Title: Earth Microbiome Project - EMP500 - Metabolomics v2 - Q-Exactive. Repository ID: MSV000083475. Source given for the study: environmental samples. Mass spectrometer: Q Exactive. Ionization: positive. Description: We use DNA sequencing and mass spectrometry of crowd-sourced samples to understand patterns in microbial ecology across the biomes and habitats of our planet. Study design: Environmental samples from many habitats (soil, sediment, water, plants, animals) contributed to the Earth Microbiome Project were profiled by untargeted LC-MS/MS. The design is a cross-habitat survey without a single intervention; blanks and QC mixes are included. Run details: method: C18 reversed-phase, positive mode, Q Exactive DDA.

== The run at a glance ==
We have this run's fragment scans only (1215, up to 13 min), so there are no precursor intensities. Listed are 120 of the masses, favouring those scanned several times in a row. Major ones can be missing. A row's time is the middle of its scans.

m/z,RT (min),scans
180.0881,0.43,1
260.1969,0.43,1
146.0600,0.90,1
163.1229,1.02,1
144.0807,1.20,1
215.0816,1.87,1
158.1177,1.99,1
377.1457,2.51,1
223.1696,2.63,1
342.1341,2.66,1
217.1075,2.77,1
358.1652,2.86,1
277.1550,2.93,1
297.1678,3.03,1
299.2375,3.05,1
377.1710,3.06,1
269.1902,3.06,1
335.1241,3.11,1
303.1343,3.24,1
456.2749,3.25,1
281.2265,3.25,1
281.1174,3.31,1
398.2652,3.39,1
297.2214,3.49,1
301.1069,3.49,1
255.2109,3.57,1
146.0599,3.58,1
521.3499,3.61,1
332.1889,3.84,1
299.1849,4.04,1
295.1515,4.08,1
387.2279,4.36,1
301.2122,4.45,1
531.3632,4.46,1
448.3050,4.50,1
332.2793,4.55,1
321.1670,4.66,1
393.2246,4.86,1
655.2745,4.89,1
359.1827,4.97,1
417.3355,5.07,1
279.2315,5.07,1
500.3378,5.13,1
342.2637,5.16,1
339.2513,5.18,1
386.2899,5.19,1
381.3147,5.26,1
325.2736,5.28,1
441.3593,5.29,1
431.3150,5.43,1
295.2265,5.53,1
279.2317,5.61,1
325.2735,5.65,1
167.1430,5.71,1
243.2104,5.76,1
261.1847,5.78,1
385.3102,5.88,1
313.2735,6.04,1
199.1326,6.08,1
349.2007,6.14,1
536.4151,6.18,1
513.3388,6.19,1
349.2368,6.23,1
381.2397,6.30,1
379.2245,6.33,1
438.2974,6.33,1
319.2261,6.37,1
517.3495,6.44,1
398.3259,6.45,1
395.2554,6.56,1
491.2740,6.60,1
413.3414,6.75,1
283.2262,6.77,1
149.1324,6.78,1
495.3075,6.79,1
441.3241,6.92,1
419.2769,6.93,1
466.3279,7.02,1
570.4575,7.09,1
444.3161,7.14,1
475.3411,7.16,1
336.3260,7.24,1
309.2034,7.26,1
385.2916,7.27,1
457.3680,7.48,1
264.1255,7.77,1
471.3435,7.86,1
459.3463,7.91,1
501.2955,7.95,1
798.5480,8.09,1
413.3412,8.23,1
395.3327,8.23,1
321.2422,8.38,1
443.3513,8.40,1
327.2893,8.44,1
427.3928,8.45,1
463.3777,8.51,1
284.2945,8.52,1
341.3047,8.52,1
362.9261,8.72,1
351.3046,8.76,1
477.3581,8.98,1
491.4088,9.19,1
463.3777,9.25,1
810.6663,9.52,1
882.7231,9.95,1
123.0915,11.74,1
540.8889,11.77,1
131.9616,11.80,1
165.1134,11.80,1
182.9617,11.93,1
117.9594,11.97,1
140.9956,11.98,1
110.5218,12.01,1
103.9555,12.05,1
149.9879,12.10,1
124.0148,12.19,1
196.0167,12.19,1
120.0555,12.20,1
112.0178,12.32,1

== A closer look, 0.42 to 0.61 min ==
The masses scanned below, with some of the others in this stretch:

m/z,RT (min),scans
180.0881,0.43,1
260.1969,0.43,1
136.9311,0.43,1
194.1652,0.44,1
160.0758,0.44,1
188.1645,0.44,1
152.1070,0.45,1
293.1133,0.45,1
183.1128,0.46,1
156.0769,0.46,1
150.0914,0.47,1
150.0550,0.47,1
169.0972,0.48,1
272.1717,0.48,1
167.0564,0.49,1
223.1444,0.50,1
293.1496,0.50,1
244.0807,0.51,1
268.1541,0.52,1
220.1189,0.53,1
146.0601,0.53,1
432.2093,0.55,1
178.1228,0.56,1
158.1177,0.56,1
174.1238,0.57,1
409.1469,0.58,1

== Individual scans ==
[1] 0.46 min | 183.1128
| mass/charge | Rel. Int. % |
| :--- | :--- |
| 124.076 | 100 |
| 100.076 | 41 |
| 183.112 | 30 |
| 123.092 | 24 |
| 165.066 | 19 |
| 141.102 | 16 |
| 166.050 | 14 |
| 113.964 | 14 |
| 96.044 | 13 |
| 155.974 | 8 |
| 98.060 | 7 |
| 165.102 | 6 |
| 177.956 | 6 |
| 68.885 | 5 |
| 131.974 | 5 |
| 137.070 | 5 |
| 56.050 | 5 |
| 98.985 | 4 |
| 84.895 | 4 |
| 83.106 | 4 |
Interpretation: Composition C9H15N2O2+; not identified further.
Peak assignments: 56.050 C3H6N+; 96.044 C5H6NO+; 98.060 C5H8NO+; 100.076 C5H10NO+; 123.092 C7H11N2+; 124.076 C7H10NO+; 137.070 C7H9N2O+; 141.102 C7H13N2O+; 165.102 C9H13N2O+; 183.112 C9H15N2O2+ precursor
Structure candidates for C9H14N2O2 [M+H]+, most likely first: CC(=O)NCCCN1CC=CC1=O (in silico) 9%; CC#CC(=O)NCCCNC(C)=O (in silico) 4%; not listed 87%

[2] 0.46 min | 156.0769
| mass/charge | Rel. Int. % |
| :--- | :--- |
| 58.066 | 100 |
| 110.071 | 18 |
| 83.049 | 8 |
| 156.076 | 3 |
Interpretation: [M+H]+ of C6H9N3O2; best candidate, uncertain: histidine, NC(Cc1c[nH]cn1)C(=O)O.
Peak assignments: 58.066 C3H8N+; 83.049 C5H7O+; 110.071 C5H8N3+; 156.076 C6H10N3O2+ precursor
Structure candidates for C6H9N3O2 [M+H]+, most likely first: histidine, NC(Cc1c[nH]cn1)C(=O)O 51%; not listed 49%

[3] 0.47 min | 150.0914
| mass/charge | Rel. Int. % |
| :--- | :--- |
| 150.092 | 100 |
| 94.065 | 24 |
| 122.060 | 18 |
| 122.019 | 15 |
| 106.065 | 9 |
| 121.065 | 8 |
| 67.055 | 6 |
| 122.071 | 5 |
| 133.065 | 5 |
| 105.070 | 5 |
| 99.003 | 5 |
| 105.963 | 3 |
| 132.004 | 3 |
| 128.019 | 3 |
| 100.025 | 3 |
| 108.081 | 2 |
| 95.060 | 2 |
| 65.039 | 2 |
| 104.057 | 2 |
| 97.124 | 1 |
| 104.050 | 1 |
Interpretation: Composition C9H12NO+; not identified further.
Peak assignments: 65.039 C5H5+; 67.055 C5H7+; 94.065 C6H8N+; 104.050 C7H6N+; 105.070 C8H9+; 106.065 C7H8N+; 108.081 C7H10N+; 121.065 C8H9O+; 122.060 C7H8NO+; 133.065 C9H9O+; 150.092 C9H12NO+ precursor

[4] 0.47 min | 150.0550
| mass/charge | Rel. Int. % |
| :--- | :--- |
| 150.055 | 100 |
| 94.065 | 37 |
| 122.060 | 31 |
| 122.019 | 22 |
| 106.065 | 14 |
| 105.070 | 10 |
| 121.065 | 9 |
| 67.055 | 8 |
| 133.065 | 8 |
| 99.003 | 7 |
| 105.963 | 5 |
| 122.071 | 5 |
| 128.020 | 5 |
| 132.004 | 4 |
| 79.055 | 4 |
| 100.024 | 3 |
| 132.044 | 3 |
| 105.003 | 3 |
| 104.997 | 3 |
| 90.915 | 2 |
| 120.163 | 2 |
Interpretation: Composition C8H8NO2+; not identified further.
Peak assignments: 67.055 C5H7+; 79.055 C6H7+; 94.065 C6H8N+; 106.065 C7H8N+; 122.060 C7H8NO+; 132.044 C8H6NO+; 150.055 C8H8NO2+ precursor
Structure candidates for C8H9NO3 [M+H-H2O]+, most likely first: Pyridoxal, Cc1ncc(CO)c(C=O)c1O 25%; not listed 75%

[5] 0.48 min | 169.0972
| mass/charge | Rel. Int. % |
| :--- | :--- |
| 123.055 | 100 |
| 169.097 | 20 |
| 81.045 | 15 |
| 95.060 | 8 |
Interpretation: [M+H]+ of C8H12N2O2; best candidate, uncertain: ethyl 3-(1H-imidazol-4-yl)propanoate, CCOC(=O)CCc1c[nH]cn1.
Peak assignments: 81.045 C4H5N2+; 95.060 C5H7N2+; 123.055 C6H7N2O+; 169.097 C8H13N2O2+ precursor
Structure candidates for C8H12N2O2 [M+H]+, most likely first: ethyl 3-(1H-imidazol-4-yl)propanoate, CCOC(=O)CCc1c[nH]cn1 69%; not listed 31%

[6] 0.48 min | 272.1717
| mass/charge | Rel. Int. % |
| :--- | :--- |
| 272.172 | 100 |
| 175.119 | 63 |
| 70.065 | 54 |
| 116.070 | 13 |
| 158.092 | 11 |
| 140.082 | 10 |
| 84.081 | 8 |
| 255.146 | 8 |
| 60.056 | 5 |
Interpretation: Formula C11H21N5O3, ion [M+H]+. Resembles Prolylarginine (N=C(N)NCCCC(NC(=O)C1CCCN1)C(=O)O) but not peak for peak; possibly an isomer.
Peak assignments: 70.065 C4H8N+; 84.081 C5H10N+; 116.070 C5H10NO2+; 140.082 C6H10N3O+; 158.092 C6H12N3O2+; 175.119 C6H15N4O2+; 272.172 C11H22N5O3+ precursor

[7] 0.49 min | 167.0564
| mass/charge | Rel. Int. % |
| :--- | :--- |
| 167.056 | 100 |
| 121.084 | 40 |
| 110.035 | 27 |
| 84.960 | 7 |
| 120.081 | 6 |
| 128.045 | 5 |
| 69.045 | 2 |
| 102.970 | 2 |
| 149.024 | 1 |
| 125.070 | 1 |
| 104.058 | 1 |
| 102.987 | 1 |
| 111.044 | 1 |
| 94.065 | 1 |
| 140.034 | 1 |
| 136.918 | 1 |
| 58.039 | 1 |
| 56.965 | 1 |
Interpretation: Composition C6H7N4O2+; not identified further.

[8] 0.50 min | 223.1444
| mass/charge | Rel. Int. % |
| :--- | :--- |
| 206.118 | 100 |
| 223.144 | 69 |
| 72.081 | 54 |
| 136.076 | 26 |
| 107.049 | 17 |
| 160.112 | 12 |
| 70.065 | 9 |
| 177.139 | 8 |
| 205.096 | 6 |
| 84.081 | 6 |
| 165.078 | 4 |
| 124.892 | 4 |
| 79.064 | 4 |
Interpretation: Composition C12H19N2O2+; not identified further. Class: Benzene and substituted derivatives.
Peak assignments: 70.065 C4H8N+; 72.081 C4H10N+; 84.081 C5H10N+; 107.049 C7H7O+; 136.076 C8H10NO+; 160.112 C11H14N+; 177.139 C11H17N2+; 206.118 C12H16NO2+; 223.144 C12H19N2O2+ precursor

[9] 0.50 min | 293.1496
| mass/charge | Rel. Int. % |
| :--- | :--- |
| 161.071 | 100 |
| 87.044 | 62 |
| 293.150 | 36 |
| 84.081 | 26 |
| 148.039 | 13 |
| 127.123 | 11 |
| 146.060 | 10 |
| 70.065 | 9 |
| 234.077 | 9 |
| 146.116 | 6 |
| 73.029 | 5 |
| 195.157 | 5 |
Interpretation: C15H21N2O4+; most likely C15H21N2O4 as [M]+. No structure assigned. A better scan would help confirm this.
Peak assignments: 70.065 C4H8N+; 73.029 C3H5O2+; 84.081 C5H10N+; 87.044 C4H7O2+; 127.123 C7H15N2+; 146.060 C9H8NO+; 148.039 C8H6NO2+; 161.071 C9H9N2O+; 234.077 C12H12NO4+; 293.150 C15H21N2O4+ precursor
Structure candidates for C15H21N2O4 [M]+, most likely first: C[N+](C)(C)CCOC(=O)CC1(O)C(=O)Nc2ccccc21 (in silico) 16%; not listed 84%

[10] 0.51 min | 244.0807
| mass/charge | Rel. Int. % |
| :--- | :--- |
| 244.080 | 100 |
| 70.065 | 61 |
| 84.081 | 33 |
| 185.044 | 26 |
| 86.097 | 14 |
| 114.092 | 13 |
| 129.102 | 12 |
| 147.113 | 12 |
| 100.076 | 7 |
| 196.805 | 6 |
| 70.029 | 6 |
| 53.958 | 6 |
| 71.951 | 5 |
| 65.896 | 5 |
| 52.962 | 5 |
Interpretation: Small ions: 114.092 C6H12NO+, 100.076 C5H10NO+, 86.097 C5H12N+, 84.081 C5H10N+, 70.065 C4H8N+. No formula scored well. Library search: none.

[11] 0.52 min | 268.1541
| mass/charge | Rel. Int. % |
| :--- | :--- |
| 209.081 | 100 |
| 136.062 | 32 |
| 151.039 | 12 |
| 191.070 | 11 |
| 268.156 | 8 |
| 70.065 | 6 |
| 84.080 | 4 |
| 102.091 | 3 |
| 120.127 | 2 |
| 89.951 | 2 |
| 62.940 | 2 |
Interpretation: Ion formula probably C14H22NO4+.
Peak assignments: 70.065 C4H8N+; 84.080 C5H10N+; 151.039 C8H7O3+; 191.070 C11H11O3+; 209.081 C11H13O4+; 268.156 C14H22NO4+ precursor

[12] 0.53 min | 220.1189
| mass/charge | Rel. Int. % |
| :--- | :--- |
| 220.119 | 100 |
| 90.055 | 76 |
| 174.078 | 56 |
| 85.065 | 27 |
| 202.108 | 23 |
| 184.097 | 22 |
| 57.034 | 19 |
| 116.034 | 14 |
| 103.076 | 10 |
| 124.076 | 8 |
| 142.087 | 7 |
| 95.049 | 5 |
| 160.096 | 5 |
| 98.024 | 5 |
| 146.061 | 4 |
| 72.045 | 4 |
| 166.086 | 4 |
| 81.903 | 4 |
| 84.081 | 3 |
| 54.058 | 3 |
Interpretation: [M+H]+ of C9H17NO5; a weak lead is pantothenic acid, CC(C)(CO)C(O)C(=O)NCCC(=O)O or something close to it.
Peak assignments: 57.034 C3H5O+; 72.045 C3H6NO+; 84.081 C5H10N+; 85.065 C5H9O+; 90.055 C3H8NO2+; 95.049 C6H7O+; 98.024 C4H4NO2+; 103.076 C5H11O2+; 116.034 C4H6NO3+; 124.076 C7H10NO+; 142.087 C7H12NO2+; 160.096 C7H14NO3+; 166.086 C9H12NO2+; 184.097 C9H14NO3+; 202.108 C9H16NO4+; 220.119 C9H18NO5+ precursor
Structure candidates for C9H17NO5 [M+H]+, most likely first: pantothenic acid, CC(C)(CO)C(O)C(=O)NCCC(=O)O 21%; not listed 79%

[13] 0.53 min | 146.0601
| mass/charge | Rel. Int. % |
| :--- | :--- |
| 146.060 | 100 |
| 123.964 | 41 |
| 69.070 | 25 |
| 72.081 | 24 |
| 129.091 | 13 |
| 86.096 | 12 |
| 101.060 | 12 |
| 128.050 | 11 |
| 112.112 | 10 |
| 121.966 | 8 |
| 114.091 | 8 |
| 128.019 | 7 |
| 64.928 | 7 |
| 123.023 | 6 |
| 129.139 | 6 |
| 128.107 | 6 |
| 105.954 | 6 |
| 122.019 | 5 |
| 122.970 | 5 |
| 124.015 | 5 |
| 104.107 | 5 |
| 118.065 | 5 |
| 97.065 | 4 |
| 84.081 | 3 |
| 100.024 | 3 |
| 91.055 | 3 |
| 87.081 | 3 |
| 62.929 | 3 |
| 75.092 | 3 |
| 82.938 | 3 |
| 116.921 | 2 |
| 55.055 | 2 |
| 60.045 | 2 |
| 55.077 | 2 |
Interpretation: Ion formula probably C9H8NO+. Some main peaks are unassigned, so the spectrum may be mixed.

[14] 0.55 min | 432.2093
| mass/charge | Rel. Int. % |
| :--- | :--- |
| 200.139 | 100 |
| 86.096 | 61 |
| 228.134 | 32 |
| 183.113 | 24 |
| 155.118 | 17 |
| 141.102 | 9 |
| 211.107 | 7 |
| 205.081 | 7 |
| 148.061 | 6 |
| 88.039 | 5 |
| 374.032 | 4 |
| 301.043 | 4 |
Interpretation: Small ions: 155.118 C8H15N2O+, 141.102 C7H13N2O+, 88.039 C3H6NO2+, 86.096 C5H12N+. No formula scored well. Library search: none.

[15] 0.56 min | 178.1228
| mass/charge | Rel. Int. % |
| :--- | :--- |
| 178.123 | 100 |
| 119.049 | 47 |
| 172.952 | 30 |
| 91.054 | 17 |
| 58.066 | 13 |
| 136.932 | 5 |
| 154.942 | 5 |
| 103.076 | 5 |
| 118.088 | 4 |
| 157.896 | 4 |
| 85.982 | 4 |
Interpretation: Ion formula probably C11H16NO+.
Peak assignments: 58.066 C3H8N+; 91.054 C7H7+; 119.049 C8H7O+; 178.123 C11H16NO+ precursor
Structure candidates for C11H16NO [M]+, most likely first: trimethyl(phenacyl)azanium, C[N+](C)(C)CC(=O)c1ccccc1 10%; (2-formylphenyl)methyl-trimethylazanium, C[N+](C)(C)Cc1ccccc1C=O 8%; [(E)-2-(4-hydroxyphenyl)ethenyl]-trimethylazanium, C[N+](C)(C)C=Cc1ccc(O)cc1 8%; trimethyl-(4-methylbenzoyl)azanium, Cc1ccc(C(=O)[N+](C)(C)C)cc1 4%; not listed 70%

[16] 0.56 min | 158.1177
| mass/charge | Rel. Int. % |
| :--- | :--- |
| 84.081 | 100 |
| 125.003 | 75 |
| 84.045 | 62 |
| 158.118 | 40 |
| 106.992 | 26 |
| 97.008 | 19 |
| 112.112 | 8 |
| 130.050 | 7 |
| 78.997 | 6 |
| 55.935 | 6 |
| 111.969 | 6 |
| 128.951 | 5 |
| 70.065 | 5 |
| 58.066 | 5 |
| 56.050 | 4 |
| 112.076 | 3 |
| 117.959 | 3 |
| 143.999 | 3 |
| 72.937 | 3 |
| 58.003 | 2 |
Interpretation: Ion formula probably C8H16NO2+. A better scan would help confirm this.
Peak assignments: 56.050 C3H6N+; 58.066 C3H8N+; 70.065 C4H8N+; 84.045 C4H6NO+; 84.081 C5H10N+; 112.112 C7H14N+; 158.118 C8H16NO2+ precursor

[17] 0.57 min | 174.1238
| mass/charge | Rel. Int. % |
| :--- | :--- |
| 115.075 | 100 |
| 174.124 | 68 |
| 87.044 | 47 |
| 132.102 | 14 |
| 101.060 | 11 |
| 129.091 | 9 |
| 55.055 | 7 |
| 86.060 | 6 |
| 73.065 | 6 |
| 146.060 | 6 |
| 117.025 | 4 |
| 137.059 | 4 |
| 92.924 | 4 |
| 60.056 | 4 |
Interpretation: C7H16N3O2+; most likely C7H15N3O2 as [M+H]+. No structure assigned. Class: Carboxylic acids and derivatives.
Peak assignments: 55.055 C4H7+; 73.065 C4H9O+; 86.060 C4H8NO+; 87.044 C4H7O2+; 101.060 C5H9O2+; 115.075 C6H11O2+; 132.102 C6H14NO2+; 174.124 C7H16N3O2+ precursor
Structure candidates for C7H15N3O2 [M+H]+, most likely first: ethyl 4-(diaminomethylideneamino)butanoate, CCOC(=O)CCCNC(=N)N (in silico) 17%; not listed 83%

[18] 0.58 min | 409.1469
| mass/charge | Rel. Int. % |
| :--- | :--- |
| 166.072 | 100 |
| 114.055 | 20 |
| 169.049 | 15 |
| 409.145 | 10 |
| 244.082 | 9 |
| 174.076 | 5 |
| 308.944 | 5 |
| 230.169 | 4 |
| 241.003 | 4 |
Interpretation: Small ions: 169.049 C8H9O4+, 166.072 C6H8N5O+, 114.055 C5H8NO2+. Ranked ion formulas (unconfirmed): C16H21N6O7+, score 0.09. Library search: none.

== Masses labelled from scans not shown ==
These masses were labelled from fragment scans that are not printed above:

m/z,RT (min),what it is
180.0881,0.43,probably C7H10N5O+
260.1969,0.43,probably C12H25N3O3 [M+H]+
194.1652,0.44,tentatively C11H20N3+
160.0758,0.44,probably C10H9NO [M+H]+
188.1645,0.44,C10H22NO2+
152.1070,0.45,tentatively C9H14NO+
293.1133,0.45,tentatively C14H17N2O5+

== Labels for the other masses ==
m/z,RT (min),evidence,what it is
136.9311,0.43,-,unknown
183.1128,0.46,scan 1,C9H15N2O2+
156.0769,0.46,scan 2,"tentatively histidine, C6H9N3O2 [M+H]+"
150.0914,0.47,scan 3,C9H12NO+
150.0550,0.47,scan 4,C8H8NO2+
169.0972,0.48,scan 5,"tentatively ethyl 3-(1H-imidazol-4-yl)propanoate, C8H12N2O2 [M+H]+"
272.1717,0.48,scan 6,"tentatively Prolylarginine or an isomer, C11H21N5O3 [M+H]+"
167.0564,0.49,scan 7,probably C6H7N4O2+
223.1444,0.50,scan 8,C12H19N2O2+
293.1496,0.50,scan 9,probably C15H21N2O4 [M]+
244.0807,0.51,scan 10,unknown
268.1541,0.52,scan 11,tentatively C14H22NO4+
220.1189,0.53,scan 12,"tentatively pantothenic acid or an isomer, C9H17NO5 [M+H]+"
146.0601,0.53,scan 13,tentatively C9H8NO+ (the spectrum may be mixed)
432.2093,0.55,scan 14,unknown
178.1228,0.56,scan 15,tentatively C11H16NO+
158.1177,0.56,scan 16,tentatively C8H16NO2+
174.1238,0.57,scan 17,probably C7H15N3O2 [M+H]+
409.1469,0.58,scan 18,unknown